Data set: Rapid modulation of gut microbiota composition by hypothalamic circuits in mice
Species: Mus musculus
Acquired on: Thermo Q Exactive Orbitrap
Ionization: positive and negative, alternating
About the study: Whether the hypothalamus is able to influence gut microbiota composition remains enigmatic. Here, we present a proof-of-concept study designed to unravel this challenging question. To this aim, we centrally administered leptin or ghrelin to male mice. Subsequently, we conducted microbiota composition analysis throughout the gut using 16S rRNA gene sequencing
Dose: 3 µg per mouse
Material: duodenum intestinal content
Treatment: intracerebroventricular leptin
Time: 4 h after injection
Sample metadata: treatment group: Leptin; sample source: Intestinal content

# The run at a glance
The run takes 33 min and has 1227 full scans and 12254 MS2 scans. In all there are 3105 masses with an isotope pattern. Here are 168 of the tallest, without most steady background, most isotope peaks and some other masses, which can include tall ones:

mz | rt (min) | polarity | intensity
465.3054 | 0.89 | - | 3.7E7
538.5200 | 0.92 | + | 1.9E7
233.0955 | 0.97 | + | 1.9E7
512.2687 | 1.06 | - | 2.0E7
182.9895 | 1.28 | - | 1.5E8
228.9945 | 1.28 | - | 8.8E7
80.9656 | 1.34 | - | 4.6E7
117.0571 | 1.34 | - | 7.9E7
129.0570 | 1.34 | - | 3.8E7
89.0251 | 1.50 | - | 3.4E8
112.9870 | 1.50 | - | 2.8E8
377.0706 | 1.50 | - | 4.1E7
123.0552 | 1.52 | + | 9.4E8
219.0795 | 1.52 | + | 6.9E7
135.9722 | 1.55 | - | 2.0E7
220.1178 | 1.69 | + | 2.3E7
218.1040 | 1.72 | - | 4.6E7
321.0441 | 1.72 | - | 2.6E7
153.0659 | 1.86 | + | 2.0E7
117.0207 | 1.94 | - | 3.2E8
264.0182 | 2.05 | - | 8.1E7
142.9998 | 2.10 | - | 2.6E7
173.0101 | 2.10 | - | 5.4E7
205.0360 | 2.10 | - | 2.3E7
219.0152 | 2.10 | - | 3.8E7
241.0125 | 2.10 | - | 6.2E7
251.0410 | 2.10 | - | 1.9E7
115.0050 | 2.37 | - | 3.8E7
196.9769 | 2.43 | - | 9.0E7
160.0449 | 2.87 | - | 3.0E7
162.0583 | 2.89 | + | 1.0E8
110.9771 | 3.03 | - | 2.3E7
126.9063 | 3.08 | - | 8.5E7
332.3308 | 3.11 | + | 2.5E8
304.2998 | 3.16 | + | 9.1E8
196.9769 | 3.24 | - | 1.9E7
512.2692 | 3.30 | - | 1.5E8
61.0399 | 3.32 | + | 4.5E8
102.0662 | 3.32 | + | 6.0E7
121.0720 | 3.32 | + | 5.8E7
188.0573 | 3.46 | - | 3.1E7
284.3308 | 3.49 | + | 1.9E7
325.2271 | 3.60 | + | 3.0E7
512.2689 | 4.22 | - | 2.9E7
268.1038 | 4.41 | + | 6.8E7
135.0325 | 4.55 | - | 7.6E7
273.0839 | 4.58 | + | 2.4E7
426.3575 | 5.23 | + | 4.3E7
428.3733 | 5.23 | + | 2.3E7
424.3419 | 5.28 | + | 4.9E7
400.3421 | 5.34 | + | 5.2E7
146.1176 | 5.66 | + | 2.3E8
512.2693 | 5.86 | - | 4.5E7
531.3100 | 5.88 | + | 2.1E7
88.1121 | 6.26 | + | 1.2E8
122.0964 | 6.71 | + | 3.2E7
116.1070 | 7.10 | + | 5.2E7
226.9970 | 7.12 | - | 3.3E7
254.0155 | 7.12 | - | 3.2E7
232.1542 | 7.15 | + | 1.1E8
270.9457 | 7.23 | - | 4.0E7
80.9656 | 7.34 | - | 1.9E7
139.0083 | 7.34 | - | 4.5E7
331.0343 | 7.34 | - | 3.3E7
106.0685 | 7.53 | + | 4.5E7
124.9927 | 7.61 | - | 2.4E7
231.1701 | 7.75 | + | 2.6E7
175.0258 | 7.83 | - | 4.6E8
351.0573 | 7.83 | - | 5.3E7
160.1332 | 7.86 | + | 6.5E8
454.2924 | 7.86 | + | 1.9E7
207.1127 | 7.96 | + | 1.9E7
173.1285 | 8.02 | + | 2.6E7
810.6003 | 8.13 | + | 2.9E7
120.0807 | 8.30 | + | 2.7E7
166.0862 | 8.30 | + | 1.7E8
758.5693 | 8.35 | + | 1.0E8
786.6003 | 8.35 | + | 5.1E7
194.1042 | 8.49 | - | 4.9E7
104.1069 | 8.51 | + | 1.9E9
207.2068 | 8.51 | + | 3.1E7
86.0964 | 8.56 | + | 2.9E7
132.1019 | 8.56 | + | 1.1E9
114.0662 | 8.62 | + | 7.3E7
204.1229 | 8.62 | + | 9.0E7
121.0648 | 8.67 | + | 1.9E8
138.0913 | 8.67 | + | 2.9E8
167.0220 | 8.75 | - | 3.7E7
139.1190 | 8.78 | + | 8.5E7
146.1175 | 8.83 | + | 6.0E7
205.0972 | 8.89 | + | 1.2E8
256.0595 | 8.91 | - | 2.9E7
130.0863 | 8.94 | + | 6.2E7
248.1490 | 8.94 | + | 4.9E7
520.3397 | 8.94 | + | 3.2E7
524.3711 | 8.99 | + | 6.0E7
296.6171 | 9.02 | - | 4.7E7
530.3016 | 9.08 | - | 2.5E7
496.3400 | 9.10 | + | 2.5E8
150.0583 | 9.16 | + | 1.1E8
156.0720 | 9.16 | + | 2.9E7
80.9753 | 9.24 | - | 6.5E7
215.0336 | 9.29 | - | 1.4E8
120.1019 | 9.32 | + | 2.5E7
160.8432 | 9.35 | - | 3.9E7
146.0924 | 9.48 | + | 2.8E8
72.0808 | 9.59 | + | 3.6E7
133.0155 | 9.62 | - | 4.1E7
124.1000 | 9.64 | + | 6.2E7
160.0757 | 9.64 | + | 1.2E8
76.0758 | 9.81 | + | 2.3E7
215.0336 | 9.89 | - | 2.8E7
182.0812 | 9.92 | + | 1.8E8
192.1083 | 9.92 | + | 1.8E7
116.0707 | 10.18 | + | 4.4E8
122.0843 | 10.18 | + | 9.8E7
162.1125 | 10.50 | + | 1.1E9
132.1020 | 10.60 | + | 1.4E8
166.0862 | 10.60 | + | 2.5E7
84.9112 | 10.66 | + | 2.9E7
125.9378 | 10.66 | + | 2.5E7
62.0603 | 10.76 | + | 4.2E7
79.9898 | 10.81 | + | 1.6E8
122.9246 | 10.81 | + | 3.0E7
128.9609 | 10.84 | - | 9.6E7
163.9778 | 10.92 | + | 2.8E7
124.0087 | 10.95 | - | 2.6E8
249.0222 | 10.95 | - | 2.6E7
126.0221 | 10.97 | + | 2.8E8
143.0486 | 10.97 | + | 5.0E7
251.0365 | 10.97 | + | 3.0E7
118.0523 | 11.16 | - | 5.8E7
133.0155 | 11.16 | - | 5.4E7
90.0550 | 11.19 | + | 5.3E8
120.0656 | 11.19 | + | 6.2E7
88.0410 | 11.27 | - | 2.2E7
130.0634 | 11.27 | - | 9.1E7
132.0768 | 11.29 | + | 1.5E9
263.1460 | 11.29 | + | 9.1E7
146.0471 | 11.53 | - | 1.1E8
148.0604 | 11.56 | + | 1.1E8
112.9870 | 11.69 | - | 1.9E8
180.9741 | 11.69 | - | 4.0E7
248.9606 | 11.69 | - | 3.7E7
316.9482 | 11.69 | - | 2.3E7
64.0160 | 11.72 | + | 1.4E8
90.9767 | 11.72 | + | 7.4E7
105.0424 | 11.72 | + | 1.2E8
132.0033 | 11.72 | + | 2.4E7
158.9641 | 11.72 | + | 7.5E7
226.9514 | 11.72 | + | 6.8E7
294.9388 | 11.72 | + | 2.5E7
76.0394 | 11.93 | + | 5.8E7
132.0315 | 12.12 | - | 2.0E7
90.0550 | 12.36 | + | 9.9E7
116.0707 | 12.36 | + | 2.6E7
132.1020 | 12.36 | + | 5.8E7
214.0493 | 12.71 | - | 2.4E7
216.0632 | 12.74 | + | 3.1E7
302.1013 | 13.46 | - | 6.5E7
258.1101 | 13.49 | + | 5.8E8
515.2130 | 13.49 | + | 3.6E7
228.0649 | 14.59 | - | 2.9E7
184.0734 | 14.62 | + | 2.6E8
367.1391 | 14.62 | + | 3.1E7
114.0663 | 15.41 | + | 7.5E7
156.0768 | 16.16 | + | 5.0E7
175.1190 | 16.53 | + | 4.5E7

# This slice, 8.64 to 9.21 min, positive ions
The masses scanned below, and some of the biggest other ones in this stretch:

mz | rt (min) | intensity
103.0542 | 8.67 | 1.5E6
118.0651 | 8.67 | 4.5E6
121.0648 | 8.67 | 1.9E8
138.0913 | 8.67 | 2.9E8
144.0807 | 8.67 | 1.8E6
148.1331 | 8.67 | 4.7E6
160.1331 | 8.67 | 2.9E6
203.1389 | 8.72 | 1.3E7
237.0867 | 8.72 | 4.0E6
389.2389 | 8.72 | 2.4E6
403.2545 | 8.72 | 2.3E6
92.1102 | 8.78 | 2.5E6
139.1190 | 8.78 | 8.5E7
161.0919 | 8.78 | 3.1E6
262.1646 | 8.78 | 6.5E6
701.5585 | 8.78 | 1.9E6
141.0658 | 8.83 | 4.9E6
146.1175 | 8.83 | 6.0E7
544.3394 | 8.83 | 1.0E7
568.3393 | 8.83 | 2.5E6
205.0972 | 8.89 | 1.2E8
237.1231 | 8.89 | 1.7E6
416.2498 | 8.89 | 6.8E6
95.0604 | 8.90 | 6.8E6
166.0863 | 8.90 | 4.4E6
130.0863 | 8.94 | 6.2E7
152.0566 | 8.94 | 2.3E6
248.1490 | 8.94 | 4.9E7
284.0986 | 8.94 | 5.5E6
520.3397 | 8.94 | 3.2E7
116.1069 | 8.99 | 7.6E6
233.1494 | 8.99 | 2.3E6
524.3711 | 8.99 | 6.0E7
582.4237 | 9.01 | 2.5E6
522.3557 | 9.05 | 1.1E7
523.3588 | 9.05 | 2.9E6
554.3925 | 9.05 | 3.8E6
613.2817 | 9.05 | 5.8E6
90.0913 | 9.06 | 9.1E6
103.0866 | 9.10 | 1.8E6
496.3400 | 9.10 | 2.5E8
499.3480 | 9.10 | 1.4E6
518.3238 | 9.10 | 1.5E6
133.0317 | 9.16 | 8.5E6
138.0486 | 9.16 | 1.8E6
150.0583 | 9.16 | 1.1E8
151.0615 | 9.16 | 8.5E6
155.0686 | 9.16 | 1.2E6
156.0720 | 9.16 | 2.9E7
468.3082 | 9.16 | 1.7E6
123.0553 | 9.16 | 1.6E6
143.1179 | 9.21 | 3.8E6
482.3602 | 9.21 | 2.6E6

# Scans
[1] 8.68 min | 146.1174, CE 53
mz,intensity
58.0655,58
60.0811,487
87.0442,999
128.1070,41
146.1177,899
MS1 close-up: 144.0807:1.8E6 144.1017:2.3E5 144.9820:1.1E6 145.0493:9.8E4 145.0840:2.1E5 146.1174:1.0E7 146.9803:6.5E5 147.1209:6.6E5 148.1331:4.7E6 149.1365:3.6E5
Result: The ion is C7H16NO2+. (p = 1.00).
Assigned peaks: 146.1177 precursor; 128.1070 C7H14NO+ (H2O lost); 87.0442 C4H7O2+ (C3H9N lost); 60.0811 C3H10N+ (C4H6O2 lost); 58.0655 C3H8N+ (C4H8O2 lost)

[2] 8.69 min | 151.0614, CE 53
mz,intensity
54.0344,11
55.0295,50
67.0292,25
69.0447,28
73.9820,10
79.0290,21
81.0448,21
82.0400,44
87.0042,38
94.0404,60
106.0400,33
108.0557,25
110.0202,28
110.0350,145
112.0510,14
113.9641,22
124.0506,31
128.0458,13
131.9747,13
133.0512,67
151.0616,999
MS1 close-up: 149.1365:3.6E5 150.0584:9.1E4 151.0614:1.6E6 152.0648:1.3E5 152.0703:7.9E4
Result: The ion is C6H7N4O+. (p = 1.00). Class: Imidazopyrimidines.
Assigned peaks: 151.0616 precursor; 133.0512 C6H5N4+ (H2O lost); 124.0506 C5H6N3O+ (HCN lost); 112.0510 C4H6N3O+ (C2HN lost); 110.0350 C4H4N3O+ (C2H3N lost); 108.0557 C5H6N3+ (HNCO lost); 106.0400 C5H4N3+ (CH3NO lost); 94.0404 C4H4N3+ (C2H3NO lost); 82.0400 C3H4N3+ (C3H3NO lost); 81.0448 C4H5N2+ (C2H2N2O lost); 79.0290 C4H3N2+ (C2H4N2O lost); 69.0447 C3H5N2+ (C3H2N2O lost); 67.0292 C3H3N2+ (C3H4N2O lost); 55.0295 C2H3N2+ (C4H4N2O lost); 54.0344 C3H4N+ (C3H3N3O lost)

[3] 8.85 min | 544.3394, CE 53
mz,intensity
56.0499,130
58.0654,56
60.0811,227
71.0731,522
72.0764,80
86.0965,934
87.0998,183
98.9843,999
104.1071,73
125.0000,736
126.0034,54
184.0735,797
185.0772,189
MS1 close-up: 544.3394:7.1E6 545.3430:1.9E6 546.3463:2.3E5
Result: lysophosphatidylcholine; LPC 20:4; C28H50NO7P; [M+H]+.
Assigned peaks: 184.0735 C5H15NO4P+; 125.0000 C2H6O4P+; 104.1071 C5H14NO+; 98.9843 H4O4P+; 86.0965 C5H12N+; 60.0811 C3H10N+; 58.0654 C3H8N+; 56.0499 C3H6N+

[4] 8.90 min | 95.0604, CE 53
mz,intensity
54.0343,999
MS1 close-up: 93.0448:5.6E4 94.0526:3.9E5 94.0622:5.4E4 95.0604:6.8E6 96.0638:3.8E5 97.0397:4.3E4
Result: The ion is C5H7N2+. (p = 1.00).
Assigned peaks: 54.0343 C3H4N+ (C2H3N lost)

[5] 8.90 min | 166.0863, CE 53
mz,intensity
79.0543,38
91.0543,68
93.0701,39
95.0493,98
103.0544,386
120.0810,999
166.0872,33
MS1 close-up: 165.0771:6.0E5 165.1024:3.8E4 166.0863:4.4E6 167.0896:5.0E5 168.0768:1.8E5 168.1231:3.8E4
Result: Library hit: Phenylalanine; C9H11NO2; [M+H]+; NC(Cc1ccccc1)C(=O)O. Class: Carboxylic acids and derivatives.
Assigned peaks: 166.0872 precursor; 120.0810 C8H10N+ phenylalanine immonium; 103.0544 C8H7+ (CH5NO2 lost); 95.0493 C6H7O+ (C3H5NO lost); 93.0701 C7H9+ from *Cc1ccccc1; 91.0543 C7H7+ benzyl/tropylium; 79.0543 C6H7+ from *c1ccccc1

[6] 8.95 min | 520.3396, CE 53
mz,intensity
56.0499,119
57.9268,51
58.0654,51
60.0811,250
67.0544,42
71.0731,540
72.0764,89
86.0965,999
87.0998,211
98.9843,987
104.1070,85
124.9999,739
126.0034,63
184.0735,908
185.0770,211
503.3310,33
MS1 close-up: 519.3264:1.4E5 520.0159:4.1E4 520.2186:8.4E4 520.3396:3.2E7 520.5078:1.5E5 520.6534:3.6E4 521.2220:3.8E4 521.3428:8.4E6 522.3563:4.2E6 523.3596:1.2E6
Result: LPC 18:2, C26H50NO7P, [M+H]+; lysophosphatidylcholine by its class-specific fragments. Double-bond position and branching are not determined.
Assigned peaks: 184.0735 C5H15NO4P+; 124.9999 C2H6O4P+; 104.1070 C5H14NO+; 98.9843 H4O4P+; 86.0965 C5H12N+; 67.0544 C5H7+; 60.0811 C3H10N+; 58.0654 C3H8N+; 56.0499 C3H6N+

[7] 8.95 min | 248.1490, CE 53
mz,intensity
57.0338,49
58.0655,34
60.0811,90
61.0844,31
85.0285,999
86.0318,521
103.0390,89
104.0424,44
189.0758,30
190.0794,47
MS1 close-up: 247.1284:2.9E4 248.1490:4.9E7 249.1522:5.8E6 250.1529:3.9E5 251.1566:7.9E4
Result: Level 3: CAR 4:0;O | C11H21NO5 | [M+H]+. Only the carbons, unsaturation and extra oxygens of the chain are known.
Assigned peaks: 103.0390 C4H7O3+; 85.0285 C4H5O2+; 60.0811 C3H10N+; 57.0338 C3H5O+

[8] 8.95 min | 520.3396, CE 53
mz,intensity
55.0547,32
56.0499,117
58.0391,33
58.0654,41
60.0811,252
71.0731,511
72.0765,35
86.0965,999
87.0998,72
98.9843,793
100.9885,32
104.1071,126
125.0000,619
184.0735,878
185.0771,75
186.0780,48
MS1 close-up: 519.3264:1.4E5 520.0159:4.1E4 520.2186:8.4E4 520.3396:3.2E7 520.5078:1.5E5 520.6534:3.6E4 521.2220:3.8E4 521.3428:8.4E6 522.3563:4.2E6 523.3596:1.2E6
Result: Level 3: LPC 18:2 | C26H50NO7P | [M+H]+.
Assigned peaks: 184.0735 C5H15NO4P+; 125.0000 C2H6O4P+; 104.1071 C5H14NO+; 98.9843 H4O4P+; 86.0965 C5H12N+; 60.0811 C3H10N+; 58.0654 C3H8N+; 56.0499 C3H6N+

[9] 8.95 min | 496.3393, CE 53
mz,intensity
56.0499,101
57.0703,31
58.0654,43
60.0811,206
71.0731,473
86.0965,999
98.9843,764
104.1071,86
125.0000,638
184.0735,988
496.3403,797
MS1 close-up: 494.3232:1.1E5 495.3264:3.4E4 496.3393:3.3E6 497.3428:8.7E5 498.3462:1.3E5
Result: [M+H]+ of LPC 16:0, C24H50NO7P (rule-based lipid annotation).
Assigned peaks: 496.3403 precursor; 184.0735 C5H15NO4P+; 125.0000 C2H6O4P+; 104.1071 C5H14NO+; 98.9843 H4O4P+; 86.0965 C5H12N+; 60.0811 C3H10N+; 58.0654 C3H8N+; 56.0499 C3H6N+

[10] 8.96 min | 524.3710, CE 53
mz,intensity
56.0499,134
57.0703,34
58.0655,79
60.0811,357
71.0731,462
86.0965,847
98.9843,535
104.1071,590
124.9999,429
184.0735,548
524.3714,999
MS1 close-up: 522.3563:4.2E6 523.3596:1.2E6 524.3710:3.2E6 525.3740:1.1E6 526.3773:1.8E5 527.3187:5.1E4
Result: Lipid: LPC 18:0 (C26H54NO7P, [M+H]+).
Assigned peaks: 524.3714 precursor; 184.0735 C5H15NO4P+; 124.9999 C2H6O4P+; 104.1071 C5H14NO+; 98.9843 H4O4P+; 86.0965 C5H12N+; 60.0811 C3H10N+; 58.0655 C3H8N+; 56.0499 C3H6N+

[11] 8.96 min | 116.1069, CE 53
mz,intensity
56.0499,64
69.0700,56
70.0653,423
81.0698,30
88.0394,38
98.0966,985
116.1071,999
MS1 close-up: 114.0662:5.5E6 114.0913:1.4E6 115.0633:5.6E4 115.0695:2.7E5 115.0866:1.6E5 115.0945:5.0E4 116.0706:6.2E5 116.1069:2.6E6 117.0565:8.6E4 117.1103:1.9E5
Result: The ion is C6H14NO+. (p = 1.00).
Assigned peaks: 116.1071 precursor; 98.0966 C6H12N+ (H2O lost); 70.0653 C4H8N+ (C2H6O lost); 69.0700 C5H9+ (CH5NO lost); 56.0499 C3H6N+ (C3H8O lost)

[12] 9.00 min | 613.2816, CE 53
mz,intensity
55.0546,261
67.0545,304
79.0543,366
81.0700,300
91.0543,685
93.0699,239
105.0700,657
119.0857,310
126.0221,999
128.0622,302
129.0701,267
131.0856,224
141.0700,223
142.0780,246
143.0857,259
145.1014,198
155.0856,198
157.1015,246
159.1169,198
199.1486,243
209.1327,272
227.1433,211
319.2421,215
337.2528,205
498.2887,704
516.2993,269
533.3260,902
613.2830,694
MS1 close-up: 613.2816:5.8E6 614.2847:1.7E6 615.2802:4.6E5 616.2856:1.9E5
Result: Ion formula probably C26H49N2O10S2+. This spectrum alone may not be enough to confirm it. (p = 0.71).
Assigned peaks: 613.2830 precursor; 533.3260 C26H49N2O7S+ (SO3 lost); 516.2993 C26H46NO7S+ (H3NO3S lost); 227.1433 C16H19O+; 199.1486 C15H19+; 159.1169 C12H15+; 157.1015 C12H13+; 155.0856 C12H11+; 145.1014 C11H13+; 143.0857 C11H11+; 142.0780 C11H10+•; 141.0700 C11H9+; 131.0856 C10H11+; 129.0701 C10H9+; 128.0622 C10H8+•; 126.0221 C2H8NO3S+; 119.0857 C9H11+; 105.0700 C8H9+; 93.0699 C7H9+; 91.0543 C7H7+; 81.0700 C6H9+; 79.0543 C6H7+; 67.0545 C5H7+; 55.0546 C4H7+
Structure candidates for C26H45NO10S2 [M+NH4]+, most likely first: 3-Sulfocholyltaurine, CC(CCC(=O)NCCS(=O)(=O)O)C1CCC2C3C(O)CC4CC(OS(=O)(=O)O)CCC4(C)C3CC(O)C12C: 10%; CC(CCC(=O)NCCS(=O)(=O)O)C1CCC2C3C(OS(=O)(=O)O)CC4CC(O)CCC4(C)C3CC(O)C12C: 5%; CC(CCC(=O)NCCS(=O)(=O)O)C1CCC2C3C(OS(=O)(=O)O)C(O)C4CC(O)CCC4(C)C3CCC12C: 3%; none of these: 82%

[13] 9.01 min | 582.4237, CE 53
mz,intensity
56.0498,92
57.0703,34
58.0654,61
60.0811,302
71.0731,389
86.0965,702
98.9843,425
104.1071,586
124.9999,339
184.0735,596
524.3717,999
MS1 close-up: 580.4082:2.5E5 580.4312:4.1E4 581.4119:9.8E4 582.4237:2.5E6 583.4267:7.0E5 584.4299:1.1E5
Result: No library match. No confident formula. Fragments with one fitting formula: 104.1071 C5H14NO+, 86.0965 C5H12N+, 60.0811 C3H10N+, 58.0654 C3H8N+, 56.0498 C3H6N+. Commonly read as 104.1071 (choline), though other structures fit.

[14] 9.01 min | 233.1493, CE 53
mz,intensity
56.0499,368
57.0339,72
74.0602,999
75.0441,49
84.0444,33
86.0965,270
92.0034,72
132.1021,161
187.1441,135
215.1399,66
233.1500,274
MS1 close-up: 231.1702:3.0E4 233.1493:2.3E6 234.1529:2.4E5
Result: Likely formula C10H20N2O4 ([M+H]+, ion C10H21N2O4+). (p = 0.99). Class: Carboxylic acids and derivatives.
Assigned peaks: 233.1500 precursor; 215.1399 C10H19N2O3+ (H2O lost); 187.1441 C9H19N2O2+ (CH2O2 lost); 132.1021 C6H14NO2+; 86.0965 C5H12N+; 75.0441 C3H7O2+; 74.0602 C3H8NO+; 57.0339 C3H5O+; 56.0499 C3H6N+

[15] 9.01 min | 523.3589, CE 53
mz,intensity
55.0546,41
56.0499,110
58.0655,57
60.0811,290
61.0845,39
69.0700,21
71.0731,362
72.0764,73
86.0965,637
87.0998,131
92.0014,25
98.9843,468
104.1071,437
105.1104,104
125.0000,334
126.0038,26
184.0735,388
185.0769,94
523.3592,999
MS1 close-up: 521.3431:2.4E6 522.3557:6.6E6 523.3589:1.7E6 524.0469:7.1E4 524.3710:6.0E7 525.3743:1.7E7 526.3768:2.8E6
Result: The ion is C26H53NO7P+. (p = 0.98) Class: Glycerophospholipids. What was isolated is the M+1 isotope of that ion.

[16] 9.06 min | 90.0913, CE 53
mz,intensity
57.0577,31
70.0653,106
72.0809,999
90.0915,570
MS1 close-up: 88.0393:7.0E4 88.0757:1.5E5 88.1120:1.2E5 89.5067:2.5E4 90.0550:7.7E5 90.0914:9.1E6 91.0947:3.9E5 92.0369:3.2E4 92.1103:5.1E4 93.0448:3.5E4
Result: [M+H]+ of C4H11NO, probably Dimethylethanolamine, CN(C)CCO. (p = 0.77). Class: Organonitrogen compounds.
Assigned peaks: 90.0915 precursor; 72.0809 C4H10N+ (H2O lost)
Structure candidates for C4H11NO [M+H]+, most likely first: Dimethylethanolamine, CN(C)CCO: 77%; none of these: 23%

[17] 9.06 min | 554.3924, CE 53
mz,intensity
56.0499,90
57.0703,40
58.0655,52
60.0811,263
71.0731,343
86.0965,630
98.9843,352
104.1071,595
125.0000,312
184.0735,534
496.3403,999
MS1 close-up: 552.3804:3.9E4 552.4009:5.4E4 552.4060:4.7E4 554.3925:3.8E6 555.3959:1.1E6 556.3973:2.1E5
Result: Ion formula probably C26H57N3O7P+. (p = 0.72).
Assigned peaks: 496.3403 C24H51NO7P+ (C2H6N2 lost); 184.0735 C5H15NO4P+; 125.0000 C2H6O4P+; 104.1071 C5H14NO+; 98.9843 H4O4P+; 86.0965 C5H12N+; 60.0811 C3H10N+; 58.0655 C3H8N+; 56.0499 C3H6N+

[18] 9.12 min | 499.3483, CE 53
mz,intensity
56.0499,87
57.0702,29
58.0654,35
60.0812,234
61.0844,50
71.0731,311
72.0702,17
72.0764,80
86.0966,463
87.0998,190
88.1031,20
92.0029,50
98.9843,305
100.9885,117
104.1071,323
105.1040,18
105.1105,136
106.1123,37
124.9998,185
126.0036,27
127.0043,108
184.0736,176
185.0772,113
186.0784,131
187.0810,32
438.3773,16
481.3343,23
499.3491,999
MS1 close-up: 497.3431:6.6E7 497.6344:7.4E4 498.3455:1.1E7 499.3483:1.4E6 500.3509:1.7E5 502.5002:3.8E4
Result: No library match. No confident formula. Fragments with one fitting formula: 104.1071 C5H14NO+, 86.0966 C5H12N+, 60.0812 C3H10N+, 58.0654 C3H8N+, 57.0702 C4H9+, 56.0499 C3H6N+. Commonly read as 104.1071 (choline), though other structures fit.

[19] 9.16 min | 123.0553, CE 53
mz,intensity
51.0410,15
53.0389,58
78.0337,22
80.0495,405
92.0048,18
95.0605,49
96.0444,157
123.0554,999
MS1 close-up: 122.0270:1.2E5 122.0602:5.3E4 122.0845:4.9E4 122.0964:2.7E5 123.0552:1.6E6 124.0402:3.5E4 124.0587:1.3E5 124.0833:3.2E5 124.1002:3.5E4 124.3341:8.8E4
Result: [M+H]+ of C6H6N2O; probably Nicotinamide, NC(=O)c1cccnc1 or a near isomer. (p = 0.77). Class: Pyridines and derivatives.
Assigned peaks: 123.0554 precursor; 96.0444 C5H6NO+ (HCN lost); 95.0605 C5H7N2+ (CO lost); 80.0495 C5H6N+ (HNCO lost); 78.0337 C5H4N+ (CH3NO lost); 53.0389 C4H5+ (C2H2N2O lost)
Structure candidates for C6H6N2O [M+H]+, most likely first: Nicotinamide, NC(=O)c1cccnc1: 46%; none of these: 54%

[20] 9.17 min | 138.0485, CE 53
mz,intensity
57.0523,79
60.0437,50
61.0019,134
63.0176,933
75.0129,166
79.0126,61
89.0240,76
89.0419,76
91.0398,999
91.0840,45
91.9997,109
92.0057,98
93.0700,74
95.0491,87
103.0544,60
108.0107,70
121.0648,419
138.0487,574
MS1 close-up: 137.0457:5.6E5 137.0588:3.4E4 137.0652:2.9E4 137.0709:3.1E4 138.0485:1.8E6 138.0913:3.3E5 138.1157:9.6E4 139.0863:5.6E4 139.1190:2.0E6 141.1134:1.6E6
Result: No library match. No confident formula. Losses from the precursor: C2H5NO2 to 63.0176. Fragments with one fitting formula: 93.0700 C7H9+.

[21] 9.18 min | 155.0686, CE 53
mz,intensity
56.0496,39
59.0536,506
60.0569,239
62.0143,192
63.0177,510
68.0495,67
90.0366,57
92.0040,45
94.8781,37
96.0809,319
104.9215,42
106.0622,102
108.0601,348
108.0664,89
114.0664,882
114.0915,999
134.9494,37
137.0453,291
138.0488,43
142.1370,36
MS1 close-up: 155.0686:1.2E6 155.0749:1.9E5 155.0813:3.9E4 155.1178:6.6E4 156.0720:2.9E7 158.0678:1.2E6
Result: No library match. No confident formula. Fragments with one fitting formula: 114.0664 C4H8N3O+.

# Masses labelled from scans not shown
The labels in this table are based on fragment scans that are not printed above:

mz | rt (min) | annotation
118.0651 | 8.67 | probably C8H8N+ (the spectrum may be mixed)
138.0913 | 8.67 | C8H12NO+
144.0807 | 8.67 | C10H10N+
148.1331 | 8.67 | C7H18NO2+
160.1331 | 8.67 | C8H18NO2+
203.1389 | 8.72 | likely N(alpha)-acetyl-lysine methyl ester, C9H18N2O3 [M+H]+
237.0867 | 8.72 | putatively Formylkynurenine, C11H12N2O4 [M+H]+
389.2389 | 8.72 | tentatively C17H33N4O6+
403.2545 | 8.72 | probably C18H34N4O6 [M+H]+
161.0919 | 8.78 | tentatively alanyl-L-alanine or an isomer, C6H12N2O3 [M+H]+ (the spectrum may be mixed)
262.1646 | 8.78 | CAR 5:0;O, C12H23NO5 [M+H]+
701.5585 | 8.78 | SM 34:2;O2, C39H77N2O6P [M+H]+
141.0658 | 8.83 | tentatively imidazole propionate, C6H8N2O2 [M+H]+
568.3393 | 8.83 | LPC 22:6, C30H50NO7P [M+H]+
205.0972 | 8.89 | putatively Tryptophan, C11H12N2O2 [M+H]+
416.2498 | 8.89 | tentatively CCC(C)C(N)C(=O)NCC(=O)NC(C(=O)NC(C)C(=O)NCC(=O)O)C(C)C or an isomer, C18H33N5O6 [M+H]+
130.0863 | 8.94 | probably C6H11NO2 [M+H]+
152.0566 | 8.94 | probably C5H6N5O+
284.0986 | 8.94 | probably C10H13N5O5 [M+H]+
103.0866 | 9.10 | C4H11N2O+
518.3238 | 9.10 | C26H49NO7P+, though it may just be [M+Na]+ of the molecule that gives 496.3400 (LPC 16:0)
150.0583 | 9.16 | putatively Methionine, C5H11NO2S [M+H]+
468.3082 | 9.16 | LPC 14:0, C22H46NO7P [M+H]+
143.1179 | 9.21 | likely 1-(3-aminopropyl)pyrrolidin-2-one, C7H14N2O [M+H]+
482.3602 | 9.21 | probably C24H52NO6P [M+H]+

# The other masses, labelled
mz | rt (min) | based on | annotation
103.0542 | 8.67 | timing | probably [M+H-H2O]+ of the molecule that gives 138.0913 (C8H8O)
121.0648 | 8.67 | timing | probably [M+H]+ of the molecule that gives 138.0913 (C8H8O)
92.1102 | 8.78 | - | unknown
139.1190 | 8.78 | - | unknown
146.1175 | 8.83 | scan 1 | C7H16NO2+
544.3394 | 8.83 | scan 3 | LPC 20:4, C28H50NO7P [M+H]+
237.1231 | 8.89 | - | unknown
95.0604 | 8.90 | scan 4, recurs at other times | C5H7N2+ (perhaps background, or a peak's tail)
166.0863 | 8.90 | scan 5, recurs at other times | putatively Phenylalanine, C9H11NO2 [M+H]+ (perhaps background, or a peak's tail)
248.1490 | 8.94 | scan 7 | CAR 4:0;O, C11H21NO5 [M+H]+
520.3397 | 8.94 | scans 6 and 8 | LPC 18:2, C26H50NO7P [M+H]+
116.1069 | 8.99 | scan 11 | C6H14NO+
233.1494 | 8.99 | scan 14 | probably C10H20N2O4 [M+H]+
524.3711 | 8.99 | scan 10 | LPC 18:0, C26H54NO7P [M+H]+
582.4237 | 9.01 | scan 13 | unknown
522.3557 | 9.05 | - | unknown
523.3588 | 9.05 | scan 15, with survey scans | probably an isotope peak of 522.3557
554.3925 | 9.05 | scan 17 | tentatively C26H57N3O7P+
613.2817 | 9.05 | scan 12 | tentatively C26H49N2O10S2+
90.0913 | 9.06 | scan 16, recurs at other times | likely Dimethylethanolamine, C4H11NO [M+H]+ (perhaps background, or a peak's tail)
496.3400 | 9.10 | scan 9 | LPC 16:0, C24H50NO7P [M+H]+
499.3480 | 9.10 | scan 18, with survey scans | probably an isotope peak of 496.3400
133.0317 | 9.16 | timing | probably [M+H-NH3]+ of the molecule that gives 150.0583 (putatively Methionine)
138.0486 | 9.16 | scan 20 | unknown
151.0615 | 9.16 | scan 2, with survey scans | probably an isotope peak of 150.0583, and not the ion that its scan alone suggests
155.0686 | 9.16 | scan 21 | unknown
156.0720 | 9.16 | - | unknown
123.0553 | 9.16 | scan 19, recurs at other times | likely Nicotinamide or an isomer, C6H6N2O [M+H]+ (perhaps background, or a peak's tail)

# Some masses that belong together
- At 8.67 min, 3 masses probably come from one molecule, C8H8O: 138.0913 [M+NH4]+, 121.0648 [M+H]+ and 103.0542 [M+H-H2O]+.
- At 9.16 min, 2 masses probably come from one molecule, putatively Methionine (C5H11NO2S): 150.0583 [M+H]+ and 133.0317 [M+H-NH3]+.